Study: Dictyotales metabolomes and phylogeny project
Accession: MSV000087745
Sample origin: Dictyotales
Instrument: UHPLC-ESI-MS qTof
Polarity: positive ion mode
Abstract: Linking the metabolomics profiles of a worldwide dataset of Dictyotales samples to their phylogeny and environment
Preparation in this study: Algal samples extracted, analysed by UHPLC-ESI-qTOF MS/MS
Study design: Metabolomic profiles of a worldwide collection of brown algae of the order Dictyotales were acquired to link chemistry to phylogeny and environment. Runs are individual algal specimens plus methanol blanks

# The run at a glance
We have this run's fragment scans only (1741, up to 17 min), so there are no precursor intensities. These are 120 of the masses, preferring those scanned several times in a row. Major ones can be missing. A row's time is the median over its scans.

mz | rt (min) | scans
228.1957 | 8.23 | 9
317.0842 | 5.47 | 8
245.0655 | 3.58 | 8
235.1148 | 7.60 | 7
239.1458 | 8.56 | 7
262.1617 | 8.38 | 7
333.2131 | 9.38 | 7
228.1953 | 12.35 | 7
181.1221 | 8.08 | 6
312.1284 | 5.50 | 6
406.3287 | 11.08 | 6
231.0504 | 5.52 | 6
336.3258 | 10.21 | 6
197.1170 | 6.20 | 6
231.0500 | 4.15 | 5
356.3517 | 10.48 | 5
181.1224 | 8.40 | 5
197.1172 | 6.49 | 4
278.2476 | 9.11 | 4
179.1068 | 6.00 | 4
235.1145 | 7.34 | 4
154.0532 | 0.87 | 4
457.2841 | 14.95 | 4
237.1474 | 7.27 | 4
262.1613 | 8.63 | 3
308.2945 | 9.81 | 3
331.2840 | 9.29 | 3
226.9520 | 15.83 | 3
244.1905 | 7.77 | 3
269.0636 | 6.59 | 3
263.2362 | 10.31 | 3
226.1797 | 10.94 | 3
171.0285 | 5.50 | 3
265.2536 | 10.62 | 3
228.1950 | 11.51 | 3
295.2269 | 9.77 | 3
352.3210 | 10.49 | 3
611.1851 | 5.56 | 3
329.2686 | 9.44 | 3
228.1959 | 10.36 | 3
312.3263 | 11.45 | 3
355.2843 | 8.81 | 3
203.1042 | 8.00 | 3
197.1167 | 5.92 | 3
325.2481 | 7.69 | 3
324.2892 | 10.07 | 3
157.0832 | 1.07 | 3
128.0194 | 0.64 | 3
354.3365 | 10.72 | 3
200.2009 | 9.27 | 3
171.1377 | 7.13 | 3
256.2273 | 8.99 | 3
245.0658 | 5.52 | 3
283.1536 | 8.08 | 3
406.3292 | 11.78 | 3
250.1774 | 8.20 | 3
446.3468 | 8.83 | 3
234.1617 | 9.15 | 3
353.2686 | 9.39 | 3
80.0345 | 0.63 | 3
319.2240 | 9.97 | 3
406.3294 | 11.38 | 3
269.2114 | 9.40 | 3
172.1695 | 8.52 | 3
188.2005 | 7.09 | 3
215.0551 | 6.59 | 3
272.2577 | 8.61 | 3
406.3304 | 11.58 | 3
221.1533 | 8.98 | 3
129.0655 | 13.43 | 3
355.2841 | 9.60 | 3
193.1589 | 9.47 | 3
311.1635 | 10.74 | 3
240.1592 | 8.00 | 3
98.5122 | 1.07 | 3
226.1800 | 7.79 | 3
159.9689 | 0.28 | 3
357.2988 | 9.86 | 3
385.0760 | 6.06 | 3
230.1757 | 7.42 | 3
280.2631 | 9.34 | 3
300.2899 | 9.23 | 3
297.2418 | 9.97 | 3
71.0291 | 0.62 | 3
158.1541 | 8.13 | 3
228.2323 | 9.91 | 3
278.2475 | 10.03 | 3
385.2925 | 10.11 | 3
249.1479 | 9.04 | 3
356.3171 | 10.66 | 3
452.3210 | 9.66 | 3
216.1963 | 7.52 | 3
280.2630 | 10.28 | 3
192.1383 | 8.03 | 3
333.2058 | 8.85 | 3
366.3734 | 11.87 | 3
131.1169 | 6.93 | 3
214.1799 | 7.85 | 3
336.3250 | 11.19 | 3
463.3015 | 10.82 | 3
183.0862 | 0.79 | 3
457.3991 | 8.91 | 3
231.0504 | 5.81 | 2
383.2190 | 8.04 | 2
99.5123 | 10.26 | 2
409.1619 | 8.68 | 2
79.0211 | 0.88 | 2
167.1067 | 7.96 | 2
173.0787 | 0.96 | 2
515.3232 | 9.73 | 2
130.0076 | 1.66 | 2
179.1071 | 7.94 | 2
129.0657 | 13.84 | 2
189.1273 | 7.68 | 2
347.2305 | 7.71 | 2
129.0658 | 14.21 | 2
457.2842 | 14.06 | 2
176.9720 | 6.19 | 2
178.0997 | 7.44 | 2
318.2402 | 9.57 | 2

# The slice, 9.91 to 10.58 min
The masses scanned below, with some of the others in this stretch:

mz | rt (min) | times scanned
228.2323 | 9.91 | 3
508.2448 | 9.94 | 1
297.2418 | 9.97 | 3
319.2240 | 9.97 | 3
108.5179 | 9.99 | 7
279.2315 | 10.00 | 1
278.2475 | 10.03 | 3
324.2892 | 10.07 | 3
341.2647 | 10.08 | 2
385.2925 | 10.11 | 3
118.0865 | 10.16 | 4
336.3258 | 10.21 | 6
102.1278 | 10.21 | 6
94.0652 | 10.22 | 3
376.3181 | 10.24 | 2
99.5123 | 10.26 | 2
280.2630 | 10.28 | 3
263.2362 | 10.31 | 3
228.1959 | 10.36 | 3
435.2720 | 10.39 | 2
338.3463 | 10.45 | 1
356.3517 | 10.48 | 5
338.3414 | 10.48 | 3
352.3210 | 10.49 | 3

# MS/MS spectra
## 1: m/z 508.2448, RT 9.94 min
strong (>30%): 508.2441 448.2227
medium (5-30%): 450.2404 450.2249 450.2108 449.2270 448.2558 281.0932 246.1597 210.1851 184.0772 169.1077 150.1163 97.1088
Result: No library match. Formula: undetermined. Losses from the precursor: C2H4O2 to 448.2227. Low-mass fragments fit 169.1077 C7H13N4O+.

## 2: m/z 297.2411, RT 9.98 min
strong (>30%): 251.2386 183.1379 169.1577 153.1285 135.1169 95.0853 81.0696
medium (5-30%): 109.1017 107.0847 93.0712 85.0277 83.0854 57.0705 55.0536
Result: The ion is C18H33O3+.
Peaks:
55.0536 C4H7+
57.0705 C4H9+
81.0696 C6H9+
83.0854 C6H11+
85.0277 C4H5O2+
95.0853 C7H11+
107.0847 C8H11+ (loss of C10H22O3)
109.1017 C8H13+ (loss of C10H20O3)
135.1169 C10H15+ (loss of C8H18O3)
169.1577 C11H21O+ (loss of C7H12O2)
183.1379 C11H19O2+ (loss of C7H14O)

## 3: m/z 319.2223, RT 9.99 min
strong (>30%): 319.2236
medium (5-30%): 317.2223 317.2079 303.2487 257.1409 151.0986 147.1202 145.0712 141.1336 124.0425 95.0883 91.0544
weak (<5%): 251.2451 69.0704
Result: The ion is C18H32NaO3+. Another ion of the same compound would help confirm this.

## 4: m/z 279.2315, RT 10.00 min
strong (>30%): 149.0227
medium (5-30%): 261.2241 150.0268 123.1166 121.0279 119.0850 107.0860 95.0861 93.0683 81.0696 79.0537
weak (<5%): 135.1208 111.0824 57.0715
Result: Best ion formula, uncertain: C18H31O2+. Much of the strong signal is not assigned to this ion.

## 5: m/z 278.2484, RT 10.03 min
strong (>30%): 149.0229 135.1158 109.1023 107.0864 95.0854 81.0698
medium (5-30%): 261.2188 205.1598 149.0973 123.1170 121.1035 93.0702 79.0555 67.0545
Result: The ion is C18H32NO+. This scan alone may not settle the call.
Peaks:
67.0545 C5H7+
81.0698 C6H9+ (loss of C12H23NO)
93.0702 C7H9+ (loss of C11H23NO)
95.0854 C7H11+ (loss of C11H21NO)
107.0864 C8H11+ (loss of C10H21NO)
123.1170 C9H15+ (loss of C9H17NO)
205.1598 C14H21O+ (loss of C4H11N)

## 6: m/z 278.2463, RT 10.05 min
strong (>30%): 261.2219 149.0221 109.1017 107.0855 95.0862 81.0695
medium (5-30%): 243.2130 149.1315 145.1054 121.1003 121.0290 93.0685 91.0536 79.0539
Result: Best ion formula, uncertain: C18H32NO+.
Peaks:
79.0539 C6H7+ (loss of C12H25NO)
81.0695 C6H9+ (loss of C12H23NO)
91.0536 C7H7+ (loss of C11H25NO)
95.0862 C7H11+ (loss of C11H21NO)
107.0855 C8H11+ (loss of C10H21NO)
109.1017 C8H13+ (loss of C10H19NO)
121.1003 C9H13+ (loss of C9H19NO)
149.1315 C11H17+ (loss of C7H15NO)
261.2219 C18H29O+ (loss of NH3)

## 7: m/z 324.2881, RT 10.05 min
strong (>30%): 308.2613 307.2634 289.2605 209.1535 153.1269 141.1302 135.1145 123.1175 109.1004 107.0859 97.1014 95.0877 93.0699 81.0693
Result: The ion is C20H38NO2+.

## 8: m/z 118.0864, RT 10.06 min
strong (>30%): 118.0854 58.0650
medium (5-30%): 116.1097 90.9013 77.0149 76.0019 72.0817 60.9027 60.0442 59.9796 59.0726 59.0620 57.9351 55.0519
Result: The ion is C5H12NO2+.

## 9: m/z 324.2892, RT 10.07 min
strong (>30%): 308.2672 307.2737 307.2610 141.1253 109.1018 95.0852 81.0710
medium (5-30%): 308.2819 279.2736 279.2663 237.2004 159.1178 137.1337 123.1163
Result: The ion is C20H38NO2+.

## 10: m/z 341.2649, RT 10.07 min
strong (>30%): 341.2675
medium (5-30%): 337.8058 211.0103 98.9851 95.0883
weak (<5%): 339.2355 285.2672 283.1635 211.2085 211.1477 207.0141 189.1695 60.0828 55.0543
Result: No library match. Formula: undetermined. Low-mass fragments fit 55.0543 C4H7+.

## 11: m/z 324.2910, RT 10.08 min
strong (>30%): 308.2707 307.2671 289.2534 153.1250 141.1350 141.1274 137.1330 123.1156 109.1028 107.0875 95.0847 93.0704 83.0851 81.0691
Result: The ion is C20H38NO2+. This scan alone may not settle the call.

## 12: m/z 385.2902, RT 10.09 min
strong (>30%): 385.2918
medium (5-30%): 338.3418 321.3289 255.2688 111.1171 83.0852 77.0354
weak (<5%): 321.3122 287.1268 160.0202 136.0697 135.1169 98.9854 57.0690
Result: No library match. Formula: undetermined. Low-mass fragments fit 135.1169 C10H15+, 111.1171 C8H15+, 83.0852 C6H11+, 57.0690 C4H9+.

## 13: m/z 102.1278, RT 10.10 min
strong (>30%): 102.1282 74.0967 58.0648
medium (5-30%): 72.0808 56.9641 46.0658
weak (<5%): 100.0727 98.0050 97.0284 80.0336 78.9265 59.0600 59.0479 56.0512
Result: [M+H]+ of C6H15N; best candidate, uncertain: Triethylamine, CCN(CC)CC. Class: Organonitrogen compounds. This scan alone may not settle the call.
Peaks:
46.0658 C2H8N+ (loss of C4H8)
58.0648 C3H8N+ (loss of C3H8)
72.0808 C4H10N+ (loss of C2H6)
74.0967 C4H12N+ (loss of C2H4)
102.1282 C6H16N+ (precursor)
Candidates for C6H15N [M+H]+, with the chance of each:
Triethylamine, CCN(CC)CC, p=63%
other, p=37%

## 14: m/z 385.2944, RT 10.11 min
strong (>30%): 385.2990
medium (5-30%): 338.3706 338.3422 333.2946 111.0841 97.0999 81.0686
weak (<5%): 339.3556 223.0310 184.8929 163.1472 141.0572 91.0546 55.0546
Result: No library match. Formula: undetermined. Low-mass fragments fit 163.1472 C12H19+, 91.0546 C7H7+, 55.0546 C4H7+. Commonly read as 91.0546 (benzyl or tropylium), though other structures fit.

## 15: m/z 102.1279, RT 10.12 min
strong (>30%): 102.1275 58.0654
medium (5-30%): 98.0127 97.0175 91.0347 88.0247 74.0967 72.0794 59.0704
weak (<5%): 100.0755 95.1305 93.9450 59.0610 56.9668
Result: C6H16N+; most likely C6H15N as [M+H]+. No structure assigned.

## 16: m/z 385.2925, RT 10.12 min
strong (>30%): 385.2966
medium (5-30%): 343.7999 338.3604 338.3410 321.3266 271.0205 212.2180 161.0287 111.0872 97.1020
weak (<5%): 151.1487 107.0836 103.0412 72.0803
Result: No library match. Formula: undetermined. Low-mass fragments fit 151.1487 C11H19+, 97.1020 C7H13+, 72.0803 C4H10N+.

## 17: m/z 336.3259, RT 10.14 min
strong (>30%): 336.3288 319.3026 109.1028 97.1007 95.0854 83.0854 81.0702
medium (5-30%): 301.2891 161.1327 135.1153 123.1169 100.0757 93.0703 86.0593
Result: The ion is C22H42NO+.
Peaks:
81.0702 C6H9+
83.0854 C6H11+
86.0593 C4H8NO+
93.0703 C7H9+
95.0854 C7H11+
97.1007 C7H13+
100.0757 C5H10NO+
123.1169 C9H15+
161.1327 C12H17+
301.2891 C22H37+ (loss of H2O + NH3)
336.3288 C22H42NO+ (precursor)

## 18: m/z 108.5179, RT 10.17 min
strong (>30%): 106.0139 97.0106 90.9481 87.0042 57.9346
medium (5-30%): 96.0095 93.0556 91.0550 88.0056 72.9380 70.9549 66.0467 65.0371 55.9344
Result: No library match. Formula: undetermined.

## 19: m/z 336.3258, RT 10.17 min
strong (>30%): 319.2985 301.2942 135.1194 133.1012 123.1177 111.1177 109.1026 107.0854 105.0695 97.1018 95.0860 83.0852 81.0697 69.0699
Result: A weak lead: FA 22:2 amide, C22H41NO, [M+H]+.
Peaks:
69.0699 C5H9+
81.0697 C6H9+
83.0852 C6H11+
95.0860 C7H11+
97.1018 C7H13+
105.0695 C8H9+
107.0854 C8H11+
111.1177 C8H15+
123.1177 C9H15+
133.1012 C10H13+
319.2985 C22H39O+ (loss of NH3)

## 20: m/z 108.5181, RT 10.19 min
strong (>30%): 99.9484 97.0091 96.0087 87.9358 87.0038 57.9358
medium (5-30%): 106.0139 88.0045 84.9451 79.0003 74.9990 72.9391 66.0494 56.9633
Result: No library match. Formula: undetermined.

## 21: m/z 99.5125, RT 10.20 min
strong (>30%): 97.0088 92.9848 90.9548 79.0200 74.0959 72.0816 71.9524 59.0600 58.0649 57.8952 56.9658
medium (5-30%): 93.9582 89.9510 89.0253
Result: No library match. Formula: undetermined.

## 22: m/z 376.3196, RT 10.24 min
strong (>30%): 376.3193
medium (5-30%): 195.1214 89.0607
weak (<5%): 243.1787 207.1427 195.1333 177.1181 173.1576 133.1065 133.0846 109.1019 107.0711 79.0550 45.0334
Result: Best ion formula, uncertain: C24H42NO2+.

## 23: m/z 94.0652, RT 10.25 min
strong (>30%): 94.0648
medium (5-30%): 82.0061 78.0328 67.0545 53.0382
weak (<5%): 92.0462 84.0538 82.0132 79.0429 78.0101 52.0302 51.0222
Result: The ion is C6H8N+. This scan alone may not settle the call.
Peaks:
51.0222 C4H3+ (loss of C2H5N)
53.0382 C4H5+ (loss of C2H3N)
67.0545 C5H7+ (loss of HCN)
78.0328 C5H4N+ (loss of CH4)
94.0648 C6H8N+ (precursor)

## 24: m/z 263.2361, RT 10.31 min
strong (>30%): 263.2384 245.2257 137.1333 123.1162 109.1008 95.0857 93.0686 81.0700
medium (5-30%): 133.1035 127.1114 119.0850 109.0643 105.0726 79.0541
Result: The ion is C18H31O+.
Peaks:
79.0541 C6H7+ (loss of C12H24O)
81.0700 C6H9+ (loss of C12H22O)
95.0857 C7H11+ (loss of C11H20O)
109.0643 C7H9O+ (loss of C11H22)
109.1008 C8H13+ (loss of C10H18O)
119.0850 C9H11+ (loss of C9H20O)
123.1162 C9H15+ (loss of C9H16O)
127.1114 C8H15O+ (loss of C10H16)
137.1333 C10H17+ (loss of C8H14O)
245.2257 C18H29+ (loss of H2O)
263.2384 C18H31O+ (precursor)

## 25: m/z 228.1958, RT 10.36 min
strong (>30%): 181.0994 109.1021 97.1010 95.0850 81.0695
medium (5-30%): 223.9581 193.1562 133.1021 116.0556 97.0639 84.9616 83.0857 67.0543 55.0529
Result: The ion is C13H26NO2+.
Peaks:
67.0543 C5H7+ (loss of C8H19NO2)
81.0695 C6H9+ (loss of C7H17NO2)
83.0857 C6H11+ (loss of C7H15NO2)
95.0850 C7H11+ (loss of C6H15NO2)
97.0639 C6H9O+ (loss of C7H17NO)
97.1010 C7H13+ (loss of C6H13NO2)
109.1021 C8H13+ (loss of C5H13NO2)
133.1021 C10H13+

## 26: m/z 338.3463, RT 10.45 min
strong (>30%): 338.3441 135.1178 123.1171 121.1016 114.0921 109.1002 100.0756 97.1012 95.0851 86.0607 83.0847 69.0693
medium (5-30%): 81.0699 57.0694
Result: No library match. Formula: undetermined. Low-mass fragments fit 123.1171 C9H15+, 121.1016 C9H13+, 114.0921 C6H12NO+, 97.1012 C7H13+, 95.0851 C7H11+, 86.0607 C4H8NO+, 83.0847 C6H11+, 81.0699 C6H9+, 69.0693 C5H9+, 57.0694 C4H9+.

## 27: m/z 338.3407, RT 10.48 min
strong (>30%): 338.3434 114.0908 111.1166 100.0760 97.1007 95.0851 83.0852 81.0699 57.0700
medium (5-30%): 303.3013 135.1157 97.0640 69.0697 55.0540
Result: The ion is C22H44NO+.
Peaks:
55.0540 C4H7+
57.0700 C4H9+
69.0697 C5H9+
81.0699 C6H9+
83.0852 C6H11+
95.0851 C7H11+
97.0640 C6H9O+
97.1007 C7H13+
100.0760 C5H10NO+
111.1166 C8H15+
114.0908 C6H12NO+
338.3434 C22H44NO+ (precursor)

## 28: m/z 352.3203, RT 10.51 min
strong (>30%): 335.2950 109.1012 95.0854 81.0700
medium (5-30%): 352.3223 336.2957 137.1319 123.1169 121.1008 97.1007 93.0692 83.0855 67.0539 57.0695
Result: A weak lead: FA 22:3, C22H38O2, [M+NH4]+.
Peaks:
57.0695 C4H9+
67.0539 C5H7+
81.0700 C6H9+
83.0855 C6H11+
93.0692 C7H9+
95.0854 C7H11+
97.1007 C7H13+
109.1012 C8H13+
121.1008 C9H13+
123.1169 C9H15+
137.1319 C10H17+
335.2950 C22H39O2+ (loss of NH3)
352.3223 C22H42NO2+ (precursor)

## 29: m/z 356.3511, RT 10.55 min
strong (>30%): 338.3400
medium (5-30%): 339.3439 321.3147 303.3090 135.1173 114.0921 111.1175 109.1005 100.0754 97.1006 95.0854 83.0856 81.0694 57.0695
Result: The ion is C22H46NO2+. Class: Fatty Acyls.
Peaks:
57.0695 C4H9+
81.0694 C6H9+
83.0856 C6H11+
95.0854 C7H11+
97.1006 C7H13+
100.0754 C5H10NO+
109.1005 C8H13+
111.1175 C8H15+
114.0921 C6H12NO+
135.1173 C10H15+
321.3147 C22H41O+ (loss of H2O + NH3)
338.3400 C22H44NO+ (loss of H2O)

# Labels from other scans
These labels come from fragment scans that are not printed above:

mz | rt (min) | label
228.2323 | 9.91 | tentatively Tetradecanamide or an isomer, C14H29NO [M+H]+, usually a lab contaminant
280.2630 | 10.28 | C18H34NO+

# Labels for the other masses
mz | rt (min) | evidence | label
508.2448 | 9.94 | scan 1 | no label
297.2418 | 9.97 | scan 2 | C18H33O3+
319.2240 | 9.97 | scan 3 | probably C18H32NaO3+
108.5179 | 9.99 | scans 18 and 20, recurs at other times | no label (perhaps background, or a peak's tail)
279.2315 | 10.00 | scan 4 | tentatively C18H31O2+ (the spectrum may be mixed)
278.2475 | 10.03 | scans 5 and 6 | probably C18H32NO+
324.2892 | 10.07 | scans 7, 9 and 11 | probably C20H38NO2+
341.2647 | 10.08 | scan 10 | no label
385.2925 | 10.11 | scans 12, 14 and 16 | no label
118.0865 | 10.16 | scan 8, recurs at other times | probably C5H12NO2+ (perhaps background, or a peak's tail)
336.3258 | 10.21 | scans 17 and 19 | tentatively FA 22:2 amide, C22H41NO [M+H]+, usually a lab contaminant
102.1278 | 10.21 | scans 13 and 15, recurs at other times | tentatively Triethylamine, C6H15N [M+H]+, usually a lab contaminant (perhaps background, or a peak's tail)
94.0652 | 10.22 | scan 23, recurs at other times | probably C6H8N+ (perhaps background, or a peak's tail)
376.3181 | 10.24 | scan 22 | tentatively C24H42NO2+
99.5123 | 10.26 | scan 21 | no label
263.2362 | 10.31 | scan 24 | C18H31O+
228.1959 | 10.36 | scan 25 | C13H26NO2+
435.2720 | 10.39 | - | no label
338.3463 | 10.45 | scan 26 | no label
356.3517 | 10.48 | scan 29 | C22H46NO2+
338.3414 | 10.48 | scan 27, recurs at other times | C22H44NO+ (perhaps background, or a peak's tail)
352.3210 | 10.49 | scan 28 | tentatively FA 22:3, C22H38O2 [M+NH4]+